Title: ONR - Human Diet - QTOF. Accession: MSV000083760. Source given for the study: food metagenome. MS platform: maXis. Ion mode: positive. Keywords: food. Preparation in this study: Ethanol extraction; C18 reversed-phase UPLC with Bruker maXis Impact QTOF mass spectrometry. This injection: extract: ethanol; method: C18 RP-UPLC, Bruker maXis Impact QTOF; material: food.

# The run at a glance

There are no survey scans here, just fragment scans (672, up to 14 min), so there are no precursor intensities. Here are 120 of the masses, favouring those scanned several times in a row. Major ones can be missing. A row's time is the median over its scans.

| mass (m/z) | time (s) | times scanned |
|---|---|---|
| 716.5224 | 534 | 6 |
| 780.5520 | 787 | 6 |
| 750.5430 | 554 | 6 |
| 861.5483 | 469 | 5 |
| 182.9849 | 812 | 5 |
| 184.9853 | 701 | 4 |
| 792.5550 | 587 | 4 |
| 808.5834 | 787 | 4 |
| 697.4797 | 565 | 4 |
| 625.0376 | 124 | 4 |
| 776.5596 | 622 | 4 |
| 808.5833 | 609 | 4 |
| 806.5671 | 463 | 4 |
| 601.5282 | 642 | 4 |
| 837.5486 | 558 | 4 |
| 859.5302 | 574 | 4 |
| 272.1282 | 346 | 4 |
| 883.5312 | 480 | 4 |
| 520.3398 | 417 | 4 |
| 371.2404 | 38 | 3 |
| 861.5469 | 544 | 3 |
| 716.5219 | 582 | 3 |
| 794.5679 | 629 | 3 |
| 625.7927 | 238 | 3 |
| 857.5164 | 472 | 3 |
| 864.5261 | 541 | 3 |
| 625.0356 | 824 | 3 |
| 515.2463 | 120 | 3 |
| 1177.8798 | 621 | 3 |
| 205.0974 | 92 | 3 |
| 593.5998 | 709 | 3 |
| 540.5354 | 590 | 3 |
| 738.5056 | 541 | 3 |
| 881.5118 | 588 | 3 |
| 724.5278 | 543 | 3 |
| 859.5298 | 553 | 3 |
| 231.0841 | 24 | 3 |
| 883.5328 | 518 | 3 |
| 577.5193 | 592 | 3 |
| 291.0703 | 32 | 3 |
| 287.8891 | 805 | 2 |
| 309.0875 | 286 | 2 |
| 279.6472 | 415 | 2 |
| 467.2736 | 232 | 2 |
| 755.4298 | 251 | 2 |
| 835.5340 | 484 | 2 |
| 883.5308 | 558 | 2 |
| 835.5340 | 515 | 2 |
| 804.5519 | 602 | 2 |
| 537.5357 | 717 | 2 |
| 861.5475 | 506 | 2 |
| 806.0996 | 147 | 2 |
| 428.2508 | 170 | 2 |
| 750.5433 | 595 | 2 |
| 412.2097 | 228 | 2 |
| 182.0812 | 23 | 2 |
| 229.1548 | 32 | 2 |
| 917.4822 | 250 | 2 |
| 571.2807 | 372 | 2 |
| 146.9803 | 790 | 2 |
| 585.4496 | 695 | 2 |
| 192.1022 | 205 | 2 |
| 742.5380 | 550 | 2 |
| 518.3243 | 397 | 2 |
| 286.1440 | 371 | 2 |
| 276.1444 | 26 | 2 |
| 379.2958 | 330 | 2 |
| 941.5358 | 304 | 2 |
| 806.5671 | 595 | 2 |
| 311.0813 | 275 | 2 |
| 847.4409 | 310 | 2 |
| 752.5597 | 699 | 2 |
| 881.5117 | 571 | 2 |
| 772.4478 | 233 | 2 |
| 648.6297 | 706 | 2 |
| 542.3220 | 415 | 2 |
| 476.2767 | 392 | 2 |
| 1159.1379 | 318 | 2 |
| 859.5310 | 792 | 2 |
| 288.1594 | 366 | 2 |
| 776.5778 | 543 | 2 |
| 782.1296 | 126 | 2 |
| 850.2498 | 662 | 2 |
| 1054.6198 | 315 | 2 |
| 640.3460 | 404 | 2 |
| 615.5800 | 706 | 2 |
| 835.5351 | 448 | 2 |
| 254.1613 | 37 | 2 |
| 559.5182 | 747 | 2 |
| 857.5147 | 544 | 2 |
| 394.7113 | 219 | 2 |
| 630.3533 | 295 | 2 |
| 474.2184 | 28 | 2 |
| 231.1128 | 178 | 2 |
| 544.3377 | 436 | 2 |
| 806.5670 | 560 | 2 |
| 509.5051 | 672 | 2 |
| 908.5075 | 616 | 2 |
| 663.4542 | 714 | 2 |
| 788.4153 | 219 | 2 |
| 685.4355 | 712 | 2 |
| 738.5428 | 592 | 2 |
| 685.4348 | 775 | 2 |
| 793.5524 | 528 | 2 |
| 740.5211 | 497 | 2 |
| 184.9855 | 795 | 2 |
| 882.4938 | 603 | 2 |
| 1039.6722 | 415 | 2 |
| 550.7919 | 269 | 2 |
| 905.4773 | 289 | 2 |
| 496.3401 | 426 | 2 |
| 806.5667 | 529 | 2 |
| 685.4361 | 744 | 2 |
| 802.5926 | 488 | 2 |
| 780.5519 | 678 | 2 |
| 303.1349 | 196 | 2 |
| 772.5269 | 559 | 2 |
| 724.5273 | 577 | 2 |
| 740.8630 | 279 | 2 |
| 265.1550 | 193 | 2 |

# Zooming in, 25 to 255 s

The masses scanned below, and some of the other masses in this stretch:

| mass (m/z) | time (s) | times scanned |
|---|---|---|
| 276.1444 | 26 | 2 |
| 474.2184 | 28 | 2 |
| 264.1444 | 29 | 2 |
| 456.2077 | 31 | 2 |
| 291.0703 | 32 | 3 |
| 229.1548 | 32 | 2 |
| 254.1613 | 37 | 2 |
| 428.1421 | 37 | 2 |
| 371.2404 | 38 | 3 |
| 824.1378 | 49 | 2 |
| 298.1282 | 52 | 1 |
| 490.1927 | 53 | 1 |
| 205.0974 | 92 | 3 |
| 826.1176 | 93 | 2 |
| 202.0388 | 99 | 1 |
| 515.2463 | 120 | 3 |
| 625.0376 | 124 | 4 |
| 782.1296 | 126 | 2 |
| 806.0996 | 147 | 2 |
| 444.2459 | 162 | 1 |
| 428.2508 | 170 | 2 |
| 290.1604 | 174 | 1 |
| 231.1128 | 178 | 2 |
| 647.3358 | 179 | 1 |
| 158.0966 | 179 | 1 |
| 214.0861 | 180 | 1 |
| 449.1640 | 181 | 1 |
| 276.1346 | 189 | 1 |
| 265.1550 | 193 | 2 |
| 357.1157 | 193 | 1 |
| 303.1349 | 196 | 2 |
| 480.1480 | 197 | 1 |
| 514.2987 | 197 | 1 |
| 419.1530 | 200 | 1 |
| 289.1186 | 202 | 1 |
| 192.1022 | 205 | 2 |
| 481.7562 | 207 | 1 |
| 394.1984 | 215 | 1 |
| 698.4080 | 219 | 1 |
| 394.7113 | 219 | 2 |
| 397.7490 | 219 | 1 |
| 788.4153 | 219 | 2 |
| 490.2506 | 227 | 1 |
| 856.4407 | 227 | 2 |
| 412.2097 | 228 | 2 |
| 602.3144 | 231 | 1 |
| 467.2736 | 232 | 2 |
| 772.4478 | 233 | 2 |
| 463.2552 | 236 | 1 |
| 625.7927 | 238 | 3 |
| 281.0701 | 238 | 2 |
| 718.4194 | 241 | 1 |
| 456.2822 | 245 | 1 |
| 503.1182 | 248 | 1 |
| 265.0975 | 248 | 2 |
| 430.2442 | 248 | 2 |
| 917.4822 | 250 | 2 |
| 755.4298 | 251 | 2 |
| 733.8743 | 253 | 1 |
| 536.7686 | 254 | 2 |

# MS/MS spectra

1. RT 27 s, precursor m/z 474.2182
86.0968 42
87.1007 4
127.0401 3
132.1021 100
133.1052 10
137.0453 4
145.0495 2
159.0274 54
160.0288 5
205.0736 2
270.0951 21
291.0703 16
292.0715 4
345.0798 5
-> The ion is C18H36NO13+. This ion alone may not settle the call.
Assigned peaks: 86.0968 C5H12N+; 132.1021 C6H14NO2+; 137.0453 C4H9O5+

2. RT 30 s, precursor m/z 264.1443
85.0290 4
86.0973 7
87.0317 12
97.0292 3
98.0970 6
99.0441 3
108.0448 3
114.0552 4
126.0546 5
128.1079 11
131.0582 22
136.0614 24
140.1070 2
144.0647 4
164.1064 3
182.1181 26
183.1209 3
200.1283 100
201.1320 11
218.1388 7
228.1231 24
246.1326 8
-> Ion C11H22NO6+, likely [M+H]+ of C11H21NO6; structure open. Class: Carboxylic acids and derivatives.
Candidates for C11H21NO6 [M+H]+, with the chance of each: CC(C)CC(NCC(=O)C(O)C(O)CO)C(=O)O, p=0.19; CC(C)CC(NCC1(O)OCC(O)C1O)C(=O)O (in silico), p=0.16; other, p=0.65
Assigned peaks: 86.0973 C5H12N+; 98.0970 C6H12N+; 114.0552 C5H8NO2+; 126.0546 C6H8NO2+; 128.1079 C7H14NO+; 136.0614 C4H10NO4+; 182.1181 C10H16NO2+; 200.1283 C10H18NO3+ (CH2O2 + H2O lost); 218.1388 C10H20NO4+ (CH2O2 lost); 228.1231 C11H18NO4+ (2 H2O lost)

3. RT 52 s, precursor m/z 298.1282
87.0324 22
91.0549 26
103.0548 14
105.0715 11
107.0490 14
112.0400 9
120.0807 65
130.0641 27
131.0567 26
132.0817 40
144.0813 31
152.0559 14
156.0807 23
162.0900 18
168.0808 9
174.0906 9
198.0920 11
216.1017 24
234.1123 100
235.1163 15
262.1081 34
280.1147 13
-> Ion C14H20NO6+, likely [M+H]+ of C14H19NO6; structure open. Class: Carboxylic acids and derivatives.
Candidates for C14H19NO6 [M+H]+, with the chance of each: O=C(O)C(Cc1ccccc1)NCC1(O)OCC(O)C1O, p=0.28; O=CC(NC(Cc1ccccc1)C(=O)O)C(O)C(O)CO (in silico), p=0.05; O=C(O)C(Cc1ccccc1)N=CC(O)C(O)C(O)CO (in silico), p=0.03; other, p=0.64
Assigned peaks: 91.0549 C7H7+; 103.0548 C8H7+; 107.0490 C7H7O+; 112.0400 C5H6NO2+; 120.0807 C8H10N+; 132.0817 C9H10N+; 144.0813 C10H10N+; 152.0559 C4H10NO5+; 156.0807 C11H10N+; 168.0808 C12H10N+; 174.0906 C11H12NO+; 198.0920 C13H12NO+; 216.1017 C13H14NO2+; 234.1123 C13H16NO3+ (CH2O2 + H2O lost); 262.1081 C14H16NO4+ (2 H2O lost)

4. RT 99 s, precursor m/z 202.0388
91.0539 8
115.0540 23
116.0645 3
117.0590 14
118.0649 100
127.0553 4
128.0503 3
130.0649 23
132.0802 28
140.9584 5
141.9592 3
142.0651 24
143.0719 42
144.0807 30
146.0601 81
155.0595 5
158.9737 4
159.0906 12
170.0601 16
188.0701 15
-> No confident match or formula.

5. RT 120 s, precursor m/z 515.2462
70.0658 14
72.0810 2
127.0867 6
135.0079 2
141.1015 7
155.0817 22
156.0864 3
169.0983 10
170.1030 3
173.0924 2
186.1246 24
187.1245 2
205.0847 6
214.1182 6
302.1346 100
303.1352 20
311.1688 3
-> Ion C21H35N6O9+, likely [M+H]+ of C21H34N6O9; structure open. Class: Carboxylic acids and derivatives.
Candidates for C21H34N6O9 [M+H]+, with the chance of each: CC(C)C(NC(=O)C(N)CC(N)=O)C(=O)N1CCCC1C(=O)NCC(=O)NC(CCC(=O)O)C(=O)O (in silico), p=0.21; other, p=0.79
Assigned peaks: 70.0658 C4H8N+; 127.0867 C6H11N2O+; 155.0817 C7H11N2O2+; 169.0983 C8H13N2O2+; 186.1246 C8H16N3O2+; 214.1182 C9H16N3O3+; 302.1346 C12H20N3O6+

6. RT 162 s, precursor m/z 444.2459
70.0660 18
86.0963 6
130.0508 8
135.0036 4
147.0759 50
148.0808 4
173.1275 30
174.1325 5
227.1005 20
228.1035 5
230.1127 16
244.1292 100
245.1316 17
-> Ion C19H34N5O7+, likely [M+H]+ of C19H33N5O7; structure open.
Candidates for C19H33N5O7 [M+H]+, with the chance of each: CCC(C)C(NC(=O)C(N)CO)C(=O)N1CCCC1C(=O)NC(CCC(N)=O)C(=O)O (in silico), p=0.13; CC(C)CC(NC(=O)C(N)CO)C(=O)N1CCCC1C(=O)NC(CCC(N)=O)C(=O)O (in silico), p=0.06; other, p=0.81
Assigned peaks: 70.0660 C4H8N+; 86.0963 C5H12N+; 130.0508 C5H8NO3+; 147.0759 C5H11N2O3+; 244.1292 C10H18N3O4+

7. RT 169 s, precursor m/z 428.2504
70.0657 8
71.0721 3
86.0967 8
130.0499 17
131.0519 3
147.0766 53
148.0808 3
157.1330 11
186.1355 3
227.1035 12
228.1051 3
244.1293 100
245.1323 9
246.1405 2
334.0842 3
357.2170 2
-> Ion C19H34N5O6+, likely [M+H]+ of C19H33N5O6; structure open. Class: Polypeptides.
Candidates for C19H33N5O6 [M+H]+, with the chance of each: CCC(C)C(NC(=O)C(C)N)C(=O)N1CCCC1C(=O)NC(CCC(N)=O)C(=O)O (in silico), p=0.10; CC(C)CC(NC(=O)C(C)N)C(=O)N1CCCC1C(=O)NC(CCC(N)=O)C(=O)O (in silico), p=0.07; other, p=0.83
Assigned peaks: 70.0657 C4H8N+; 86.0967 C5H12N+; 130.0499 C5H8NO3+; 147.0766 C5H11N2O3+; 157.1330 C8H17N2O+; 227.1035 C10H15N2O4+; 244.1293 C10H18N3O4+

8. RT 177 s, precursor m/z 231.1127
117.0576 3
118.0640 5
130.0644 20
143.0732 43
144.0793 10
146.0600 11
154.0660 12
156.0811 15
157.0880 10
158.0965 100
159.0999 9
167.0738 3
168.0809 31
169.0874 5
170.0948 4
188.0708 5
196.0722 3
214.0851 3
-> [M+H]+, C13H14N2O2, c12[nH]c3ccccc3c1CC(C(=O)O)NC2C, Tetrahydroharman-3-carboxylic acid [level 2]. Class: Alkaloids and derivatives > Harmala alkaloids.
Assigned peaks: 130.0644 C9H8N+ indolylmethyl (quinolinium); 143.0732 C10H9N+•; 146.0600 C9H8NO+ (C4H7NO lost); 154.0660 C11H8N+ (C2H7NO2 lost); 156.0811 C11H10N+ (C2H5NO2 lost); 157.0880 C11H11N+•; 158.0965 C11H12N+ (C2H3NO2 lost); 168.0809 C12H10N+ (CH5NO2 lost); 188.0708 C11H10NO2+ (C2H5N lost)

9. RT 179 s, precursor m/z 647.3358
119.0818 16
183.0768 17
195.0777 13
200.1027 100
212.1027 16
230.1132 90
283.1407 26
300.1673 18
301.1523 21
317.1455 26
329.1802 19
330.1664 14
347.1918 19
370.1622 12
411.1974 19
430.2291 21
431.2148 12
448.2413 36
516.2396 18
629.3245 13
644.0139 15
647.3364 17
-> Ion C26H47N8O11+, likely [M+H]+ of C26H46N8O11; structure open. Class: Carboxylic acids and derivatives.
Candidates for C26H46N8O11 [M+H]+, with the chance of each: CC(C)CC(NC(=O)C(CO)NC(=O)C(CCC(N)=O)NC(=O)C(NC(=O)C(CCC(N)=O)NC(=O)C(C)N)C(C)O)C(=O)O (in silico), p=0.19; other, p=0.81
Assigned peaks: 119.0818 C4H11N2O2+; 183.0768 C8H11N2O3+; 195.0777 C9H11N2O3+; 200.1027 C8H14N3O3+; 212.1027 C9H14N3O3+; 230.1132 C9H16N3O4+; 283.1407 C12H19N4O4+; 300.1673 C12H22N5O4+; 301.1523 C13H17N8O+; 329.1802 C13H29O9+; 330.1664 C14H24N3O6+; 347.1918 C12H25N7O5+•; 370.1622 C16H24N3O7+; 411.1974 C16H31N2O10+; 431.2148 C18H31N4O8+; 448.2413 C18H34N5O8+; 629.3245 C26H45N8O10+ (H2O lost); 647.3364 C26H47N8O11+ (precursor)

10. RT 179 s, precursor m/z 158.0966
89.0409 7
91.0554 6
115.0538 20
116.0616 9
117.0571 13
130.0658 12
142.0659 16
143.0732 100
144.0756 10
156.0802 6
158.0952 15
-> The ion is C11H12N+. May be an in-source fragment.
Assigned peaks: 115.0538 C9H7+ (C2H5N lost); 117.0571 C8H7N+•; 130.0658 C9H8N+ (C2H4 lost); 142.0659 C10H8N+ (CH4 lost); 143.0732 C10H9N+•; 158.0952 C11H12N+ (precursor)

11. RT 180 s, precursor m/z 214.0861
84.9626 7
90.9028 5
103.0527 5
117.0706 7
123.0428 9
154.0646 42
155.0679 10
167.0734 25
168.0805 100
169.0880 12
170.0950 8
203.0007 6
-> Elutes with scan 8, and the two masses fit one molecule, C13H14N2O2, as [M+H]+ there and [M+H-NH3]+ here. So this ion is probably C13H12NO2+.
Candidates for C13H11NO2 [M+H]+, with the chance of each: 5-(1H-indol-3-yl)penta-2,4-dienoic acid, O=C(O)C=CC=Cc1c[nH]c2ccccc12, p=0.07; 2-(3H-pyrrolo[1,2-a]indol-3-yl)acetic acid, O=C(O)CC1C=Cn2c1cc1ccccc12, p=0.05; other, p=0.88
Assigned peaks: 117.0706 C9H9+ (C4H3NO2 lost); 154.0646 C11H8N+ (C2H4O2 lost); 167.0734 C12H9N+•; 168.0805 C12H10N+ (CH2O2 lost); 169.0880 C12H11N+•

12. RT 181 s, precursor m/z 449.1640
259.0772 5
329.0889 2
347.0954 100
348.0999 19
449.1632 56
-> Ion C17H30NaO12+, likely [M+Na]+ of C17H30O12; structure open.
Candidates for C17H30O12 [M+Na]+, with the chance of each: CC(C)CC(=O)OC1OC(COC2OC(CO)C(O)C(O)C2O)C(O)C(O)C1O, p=0.07; CCC(C)C(=O)OC1OC(COC2OC(CO)C(O)C(O)C2O)C(O)C(O)C1O, p=0.05; other, p=0.88
Assigned peaks: 347.0954 C12H20NaO10+; 449.1632 C17H30NaO12+ (precursor)

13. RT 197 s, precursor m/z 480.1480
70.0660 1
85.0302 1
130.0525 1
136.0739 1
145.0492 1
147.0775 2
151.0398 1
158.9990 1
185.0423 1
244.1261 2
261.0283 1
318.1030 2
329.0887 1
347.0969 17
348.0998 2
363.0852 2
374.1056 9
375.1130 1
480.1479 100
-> Formula C20H27NO11, ion [M+Na]+. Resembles amygdalin (N#CC(OC1OC(COC2OC(CO)C(O)C(O)C2O)C(O)C(O)C1O)c1ccccc1) but not peak for peak; possibly an isomer.
Assigned peaks: 185.0423 C6H10NaO5+; 347.0969 C14H19O10+; 374.1056 C13H21NNaO10+; 480.1479 C20H27NNaO11+ (precursor)

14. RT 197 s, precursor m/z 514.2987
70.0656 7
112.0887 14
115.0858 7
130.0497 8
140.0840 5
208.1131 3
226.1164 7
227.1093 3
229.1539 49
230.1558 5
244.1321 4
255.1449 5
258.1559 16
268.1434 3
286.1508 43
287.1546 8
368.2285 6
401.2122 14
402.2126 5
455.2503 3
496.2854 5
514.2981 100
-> Ion C22H40N7O7+, likely [M+H]+ of C22H39N7O7; structure open.
Assigned peaks: 70.0656 C4H8N+; 130.0497 C5H8NO3+; 208.1131 C15H14N+; 258.1559 C10H20N5O3+; 286.1508 C11H20N5O4+; 455.2503 C21H35N4O7+ (CH5N3 lost); 514.2981 C22H40N7O7+ (precursor)

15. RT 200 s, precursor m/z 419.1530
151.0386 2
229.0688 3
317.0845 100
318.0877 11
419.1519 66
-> Ion C16H28NaO11+, likely [M+Na]+ of C16H28O11; structure open.
Candidates for C16H28O11 [M+Na]+, with the chance of each: CCC(C)C(=O)OC1OC(COC2OCC(O)C(O)C2O)C(O)C(O)C1O, p=0.14; 1-(3-Methylbutanoyl)-6-apiosylglucose, CC(C)CC(=O)OC1OC(COC2OCC(O)(CO)C2O)C(O)C(O)C1O, p=0.06; other, p=0.80
Assigned peaks: 317.0845 C11H18NaO9+; 419.1519 C16H28NaO11+ (precursor)

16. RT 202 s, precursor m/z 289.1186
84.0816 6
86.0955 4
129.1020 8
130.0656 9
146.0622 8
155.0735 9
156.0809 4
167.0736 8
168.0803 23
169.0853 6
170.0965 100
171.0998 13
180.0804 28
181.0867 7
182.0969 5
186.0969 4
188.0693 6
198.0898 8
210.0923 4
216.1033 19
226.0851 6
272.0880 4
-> Ion C15H17N2O4+, likely [M+H]+ of C15H16N2O4; structure open.
Candidates for C15H16N2O4 [M+H]+, with the chance of each: O=C(O)CCC1NC(C(=O)O)Cc2c1[nH]c1ccccc21, p=0.49; O=C(O)CCC1(C(=O)O)NCCc2c1[nH]c1ccccc21, p=0.09; other, p=0.42
Assigned peaks: 84.0816 C5H10N+; 130.0656 C9H8N+; 168.0803 C12H10N+; 170.0965 C12H12N+; 180.0804 C13H10N+; 182.0969 C13H12N+; 210.0923 C14H12NO+ (CH5NO3 lost)

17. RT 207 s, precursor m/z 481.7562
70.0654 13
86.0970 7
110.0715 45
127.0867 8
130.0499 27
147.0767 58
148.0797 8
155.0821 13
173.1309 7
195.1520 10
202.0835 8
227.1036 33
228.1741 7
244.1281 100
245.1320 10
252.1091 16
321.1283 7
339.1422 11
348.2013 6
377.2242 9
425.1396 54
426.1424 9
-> Fragments with one fitting formula: 155.0821 C7H11N2O2+, 147.0767 C5H11N2O3+, 130.0499 C5H8NO3+, 127.0867 C6H11N2O+, 110.0715 C5H8N3+, 86.0970 C5H12N+, 70.0654 C4H8N+. Commonly read as 110.0715 (histidine immonium), though other structures fit.

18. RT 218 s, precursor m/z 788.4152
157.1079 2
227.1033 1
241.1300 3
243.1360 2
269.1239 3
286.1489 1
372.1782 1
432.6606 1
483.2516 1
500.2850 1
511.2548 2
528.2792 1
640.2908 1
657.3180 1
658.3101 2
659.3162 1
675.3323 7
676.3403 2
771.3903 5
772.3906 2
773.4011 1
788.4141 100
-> Tentative composition C33H58N9O13+.
Assigned peaks: 157.1079 C6H13N4O+; 227.1033 C10H15N2O4+; 241.1300 C10H17N4O3+; 243.1360 C12H15N6+; 483.2516 C16H35N8O9+; 511.2548 C26H39O10+; 528.2792 C22H38N7O8+; 640.2908 C22H42N9O13+; 675.3323 C27H47N8O12+; 676.3403 C29H50N5O13+; 771.3903 C33H55N8O13+ (NH3 lost); 788.4141 C33H58N9O13+ (precursor)

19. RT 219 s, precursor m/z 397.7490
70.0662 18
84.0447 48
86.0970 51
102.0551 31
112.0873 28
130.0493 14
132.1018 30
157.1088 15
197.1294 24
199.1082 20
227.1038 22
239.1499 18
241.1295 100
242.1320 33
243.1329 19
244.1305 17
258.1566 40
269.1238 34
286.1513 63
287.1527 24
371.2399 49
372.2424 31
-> Fragments with one fitting formula: 157.1088 C6H13N4O+, 132.1018 C6H14NO2+, 112.0873 C5H10N3+, 102.0551 C4H8NO2+, 86.0970 C5H12N+, 84.0447 C4H6NO+. Commonly read as 86.0970 (leucine or isoleucine immonium), 84.0447 (glutamate or glutamine fragment), though other structures fit.

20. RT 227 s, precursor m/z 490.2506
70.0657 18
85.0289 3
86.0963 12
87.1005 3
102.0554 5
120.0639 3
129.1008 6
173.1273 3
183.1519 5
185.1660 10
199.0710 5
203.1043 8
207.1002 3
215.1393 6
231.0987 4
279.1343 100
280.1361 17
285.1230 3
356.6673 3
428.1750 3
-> Fragments with one fitting formula: 86.0963 C5H12N+, 70.0657 C4H8N+. Commonly read as 70.0657 (proline immonium), though other structures fit.

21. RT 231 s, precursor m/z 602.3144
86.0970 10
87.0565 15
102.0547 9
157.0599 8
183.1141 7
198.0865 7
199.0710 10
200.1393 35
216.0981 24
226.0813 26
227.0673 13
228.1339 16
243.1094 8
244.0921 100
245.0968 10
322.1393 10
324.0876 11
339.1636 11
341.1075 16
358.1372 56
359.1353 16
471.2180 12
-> Ion C25H44N7O10+, likely [M+H]+ of C25H43N7O10; structure open.
Assigned peaks: 86.0970 C5H12N+; 102.0547 C4H8NO2+; 199.0710 C8H11N2O4+; 200.1393 C9H18N3O2+; 216.0981 C8H14N3O4+; 226.0813 C7H10N6O3+•; 228.1339 C10H18N3O3+; 243.1094 C9H15N4O4+; 244.0921 C7H12N6O4+•; 339.1636 C10H23N6O7+; 358.1372 C13H20N5O7+

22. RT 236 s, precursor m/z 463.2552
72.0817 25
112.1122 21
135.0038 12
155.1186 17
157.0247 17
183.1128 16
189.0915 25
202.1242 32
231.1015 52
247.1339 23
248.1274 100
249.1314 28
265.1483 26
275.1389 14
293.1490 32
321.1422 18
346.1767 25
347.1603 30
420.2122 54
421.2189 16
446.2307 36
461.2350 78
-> Ion C23H35N4O6+, likely [M+H]+ of C23H34N4O6; structure open.
Assigned peaks: 72.0817 C4H10N+; 112.1122 C7H14N+; 135.0038 C2H3N2O5+; 155.1186 C8H15N2O+; 157.0247 C5H5N2O4+; 183.1128 C9H15N2O2+; 189.0915 C12H13O2+; 231.1015 C14H15O3+; 247.1339 C15H19O3+; 248.1274 C12H16N4O2+•; 275.1389 C15H19N2O3+; 346.1767 C18H24N3O4+; 347.1603 C18H23N2O5+

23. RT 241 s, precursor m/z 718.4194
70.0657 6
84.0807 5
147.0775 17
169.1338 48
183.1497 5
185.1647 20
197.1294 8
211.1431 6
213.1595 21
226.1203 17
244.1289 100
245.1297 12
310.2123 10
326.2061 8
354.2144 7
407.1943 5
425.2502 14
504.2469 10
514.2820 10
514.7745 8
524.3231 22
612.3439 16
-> Fragments with one fitting formula: 169.1338 C9H17N2O+, 84.0807 C5H10N+, 70.0657 C4H8N+.

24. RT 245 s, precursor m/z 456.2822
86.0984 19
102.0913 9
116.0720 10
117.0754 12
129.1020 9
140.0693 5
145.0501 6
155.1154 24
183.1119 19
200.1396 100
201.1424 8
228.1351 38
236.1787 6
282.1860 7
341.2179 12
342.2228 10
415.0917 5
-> Ion C21H38N5O6+, likely [M+H]+ of C21H37N5O6; structure open.
Candidates for C21H37N5O6 [M+H]+, with the chance of each: CC(C)CC(NC(=O)C(N)CC(N)=O)C(=O)NC(CC(C)C)C(=O)N1CCCC1C(=O)O (in silico), p=0.05; CCC(C)C(NC(=O)C(N)CC(N)=O)C(=O)NC(CC(C)C)C(=O)N1CCCC1C(=O)O (in silico), p=0.04; CCC(C)C(NC(=O)C(CC(C)C)NC(=O)C(N)CC(N)=O)C(=O)N1CCCC1C(=O)O (in silico), p=0.03; other, p=0.88
Assigned peaks: 102.0913 C5H12NO+; 129.1020 C6H13N2O+; 183.1119 C7H13N5O+•; 200.1396 C9H18N3O2+; 228.1351 C10H18N3O3+; 282.1860 C19H24NO+; 341.2179 C16H29N4O4+

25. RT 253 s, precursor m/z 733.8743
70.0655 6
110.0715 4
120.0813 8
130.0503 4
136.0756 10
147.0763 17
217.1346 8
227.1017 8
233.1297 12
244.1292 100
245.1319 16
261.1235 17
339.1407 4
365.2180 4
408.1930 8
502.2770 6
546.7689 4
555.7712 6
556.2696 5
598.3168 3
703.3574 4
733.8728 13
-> Fragments with one fitting formula: 147.0763 C5H11N2O3+, 136.0756 C8H10NO+, 120.0813 C8H10N+, 70.0655 C4H8N+.

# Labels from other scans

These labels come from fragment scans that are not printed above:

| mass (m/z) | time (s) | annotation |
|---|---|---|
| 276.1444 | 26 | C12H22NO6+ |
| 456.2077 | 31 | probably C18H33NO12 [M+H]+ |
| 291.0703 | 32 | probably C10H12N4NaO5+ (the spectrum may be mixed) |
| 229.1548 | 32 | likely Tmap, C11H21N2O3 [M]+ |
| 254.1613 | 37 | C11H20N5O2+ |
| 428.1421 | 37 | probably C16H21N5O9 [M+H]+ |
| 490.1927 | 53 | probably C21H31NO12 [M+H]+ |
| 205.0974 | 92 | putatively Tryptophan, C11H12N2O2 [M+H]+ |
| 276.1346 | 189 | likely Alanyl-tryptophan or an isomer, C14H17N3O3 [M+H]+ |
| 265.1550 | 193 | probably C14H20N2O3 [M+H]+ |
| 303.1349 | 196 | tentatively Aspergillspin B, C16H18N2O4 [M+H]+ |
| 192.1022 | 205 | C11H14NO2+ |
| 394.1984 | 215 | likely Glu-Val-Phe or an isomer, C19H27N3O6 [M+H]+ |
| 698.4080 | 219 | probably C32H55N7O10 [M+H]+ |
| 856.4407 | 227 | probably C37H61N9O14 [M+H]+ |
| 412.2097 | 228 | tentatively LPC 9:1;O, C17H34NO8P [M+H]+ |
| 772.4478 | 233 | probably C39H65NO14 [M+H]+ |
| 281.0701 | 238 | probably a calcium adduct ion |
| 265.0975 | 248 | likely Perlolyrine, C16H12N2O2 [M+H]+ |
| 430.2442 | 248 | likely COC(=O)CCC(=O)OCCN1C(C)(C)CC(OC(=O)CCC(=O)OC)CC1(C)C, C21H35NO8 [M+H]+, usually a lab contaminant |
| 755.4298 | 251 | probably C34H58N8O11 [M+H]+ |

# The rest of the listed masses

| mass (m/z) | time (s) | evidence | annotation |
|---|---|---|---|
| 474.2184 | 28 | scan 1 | probably C18H36NO13+ |
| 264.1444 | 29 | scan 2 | probably C11H21NO6 [M+H]+ |
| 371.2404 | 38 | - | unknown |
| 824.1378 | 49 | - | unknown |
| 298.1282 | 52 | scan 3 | probably C14H19NO6 [M+H]+ |
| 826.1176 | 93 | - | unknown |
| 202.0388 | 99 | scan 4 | unknown |
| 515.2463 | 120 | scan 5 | probably C21H34N6O9 [M+H]+ |
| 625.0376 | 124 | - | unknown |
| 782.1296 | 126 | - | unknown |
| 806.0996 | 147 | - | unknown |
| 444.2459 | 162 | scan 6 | probably C19H33N5O7 [M+H]+ |
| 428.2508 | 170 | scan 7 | probably C19H33N5O6 [M+H]+ |
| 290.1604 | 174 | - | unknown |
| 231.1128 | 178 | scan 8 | putatively Tetrahydroharman-3-carboxylic acid, C13H14N2O2 [M+H]+ |
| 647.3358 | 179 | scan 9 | probably C26H46N8O11 [M+H]+ |
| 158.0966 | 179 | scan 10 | C11H12N+ |
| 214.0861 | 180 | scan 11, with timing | probably [M+H-NH3]+ of the molecule that gives 231.1128 (putatively Tetrahydroharman-3-carboxylic acid) |
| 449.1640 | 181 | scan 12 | probably C17H30O12 [M+Na]+ |
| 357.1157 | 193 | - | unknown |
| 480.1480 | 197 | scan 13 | tentatively amygdalin or an isomer, C20H27NO11 [M+Na]+ |
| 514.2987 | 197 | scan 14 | probably C22H39N7O7 [M+H]+ |
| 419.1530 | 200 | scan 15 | probably C16H28O11 [M+Na]+ |
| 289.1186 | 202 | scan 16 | probably C15H16N2O4 [M+H]+ |
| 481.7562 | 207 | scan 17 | unknown |
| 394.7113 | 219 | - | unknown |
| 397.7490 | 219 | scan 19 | unknown |
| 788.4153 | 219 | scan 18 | tentatively C33H58N9O13+ |
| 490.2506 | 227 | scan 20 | unknown |
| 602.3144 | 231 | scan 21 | probably C25H43N7O10 [M+H]+ |
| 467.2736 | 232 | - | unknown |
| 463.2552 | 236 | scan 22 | probably C23H34N4O6 [M+H]+ |
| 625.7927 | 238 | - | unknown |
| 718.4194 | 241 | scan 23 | unknown |
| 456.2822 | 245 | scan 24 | probably C21H37N5O6 [M+H]+ |
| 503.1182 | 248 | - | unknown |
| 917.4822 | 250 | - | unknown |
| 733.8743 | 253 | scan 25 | unknown |
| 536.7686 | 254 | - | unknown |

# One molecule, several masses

- At 178 s, 2 masses probably come from one molecule, putatively Tetrahydroharman-3-carboxylic acid (C13H14N2O2): 231.1128 [M+H]+ and 214.0861 [M+H-NH3]+.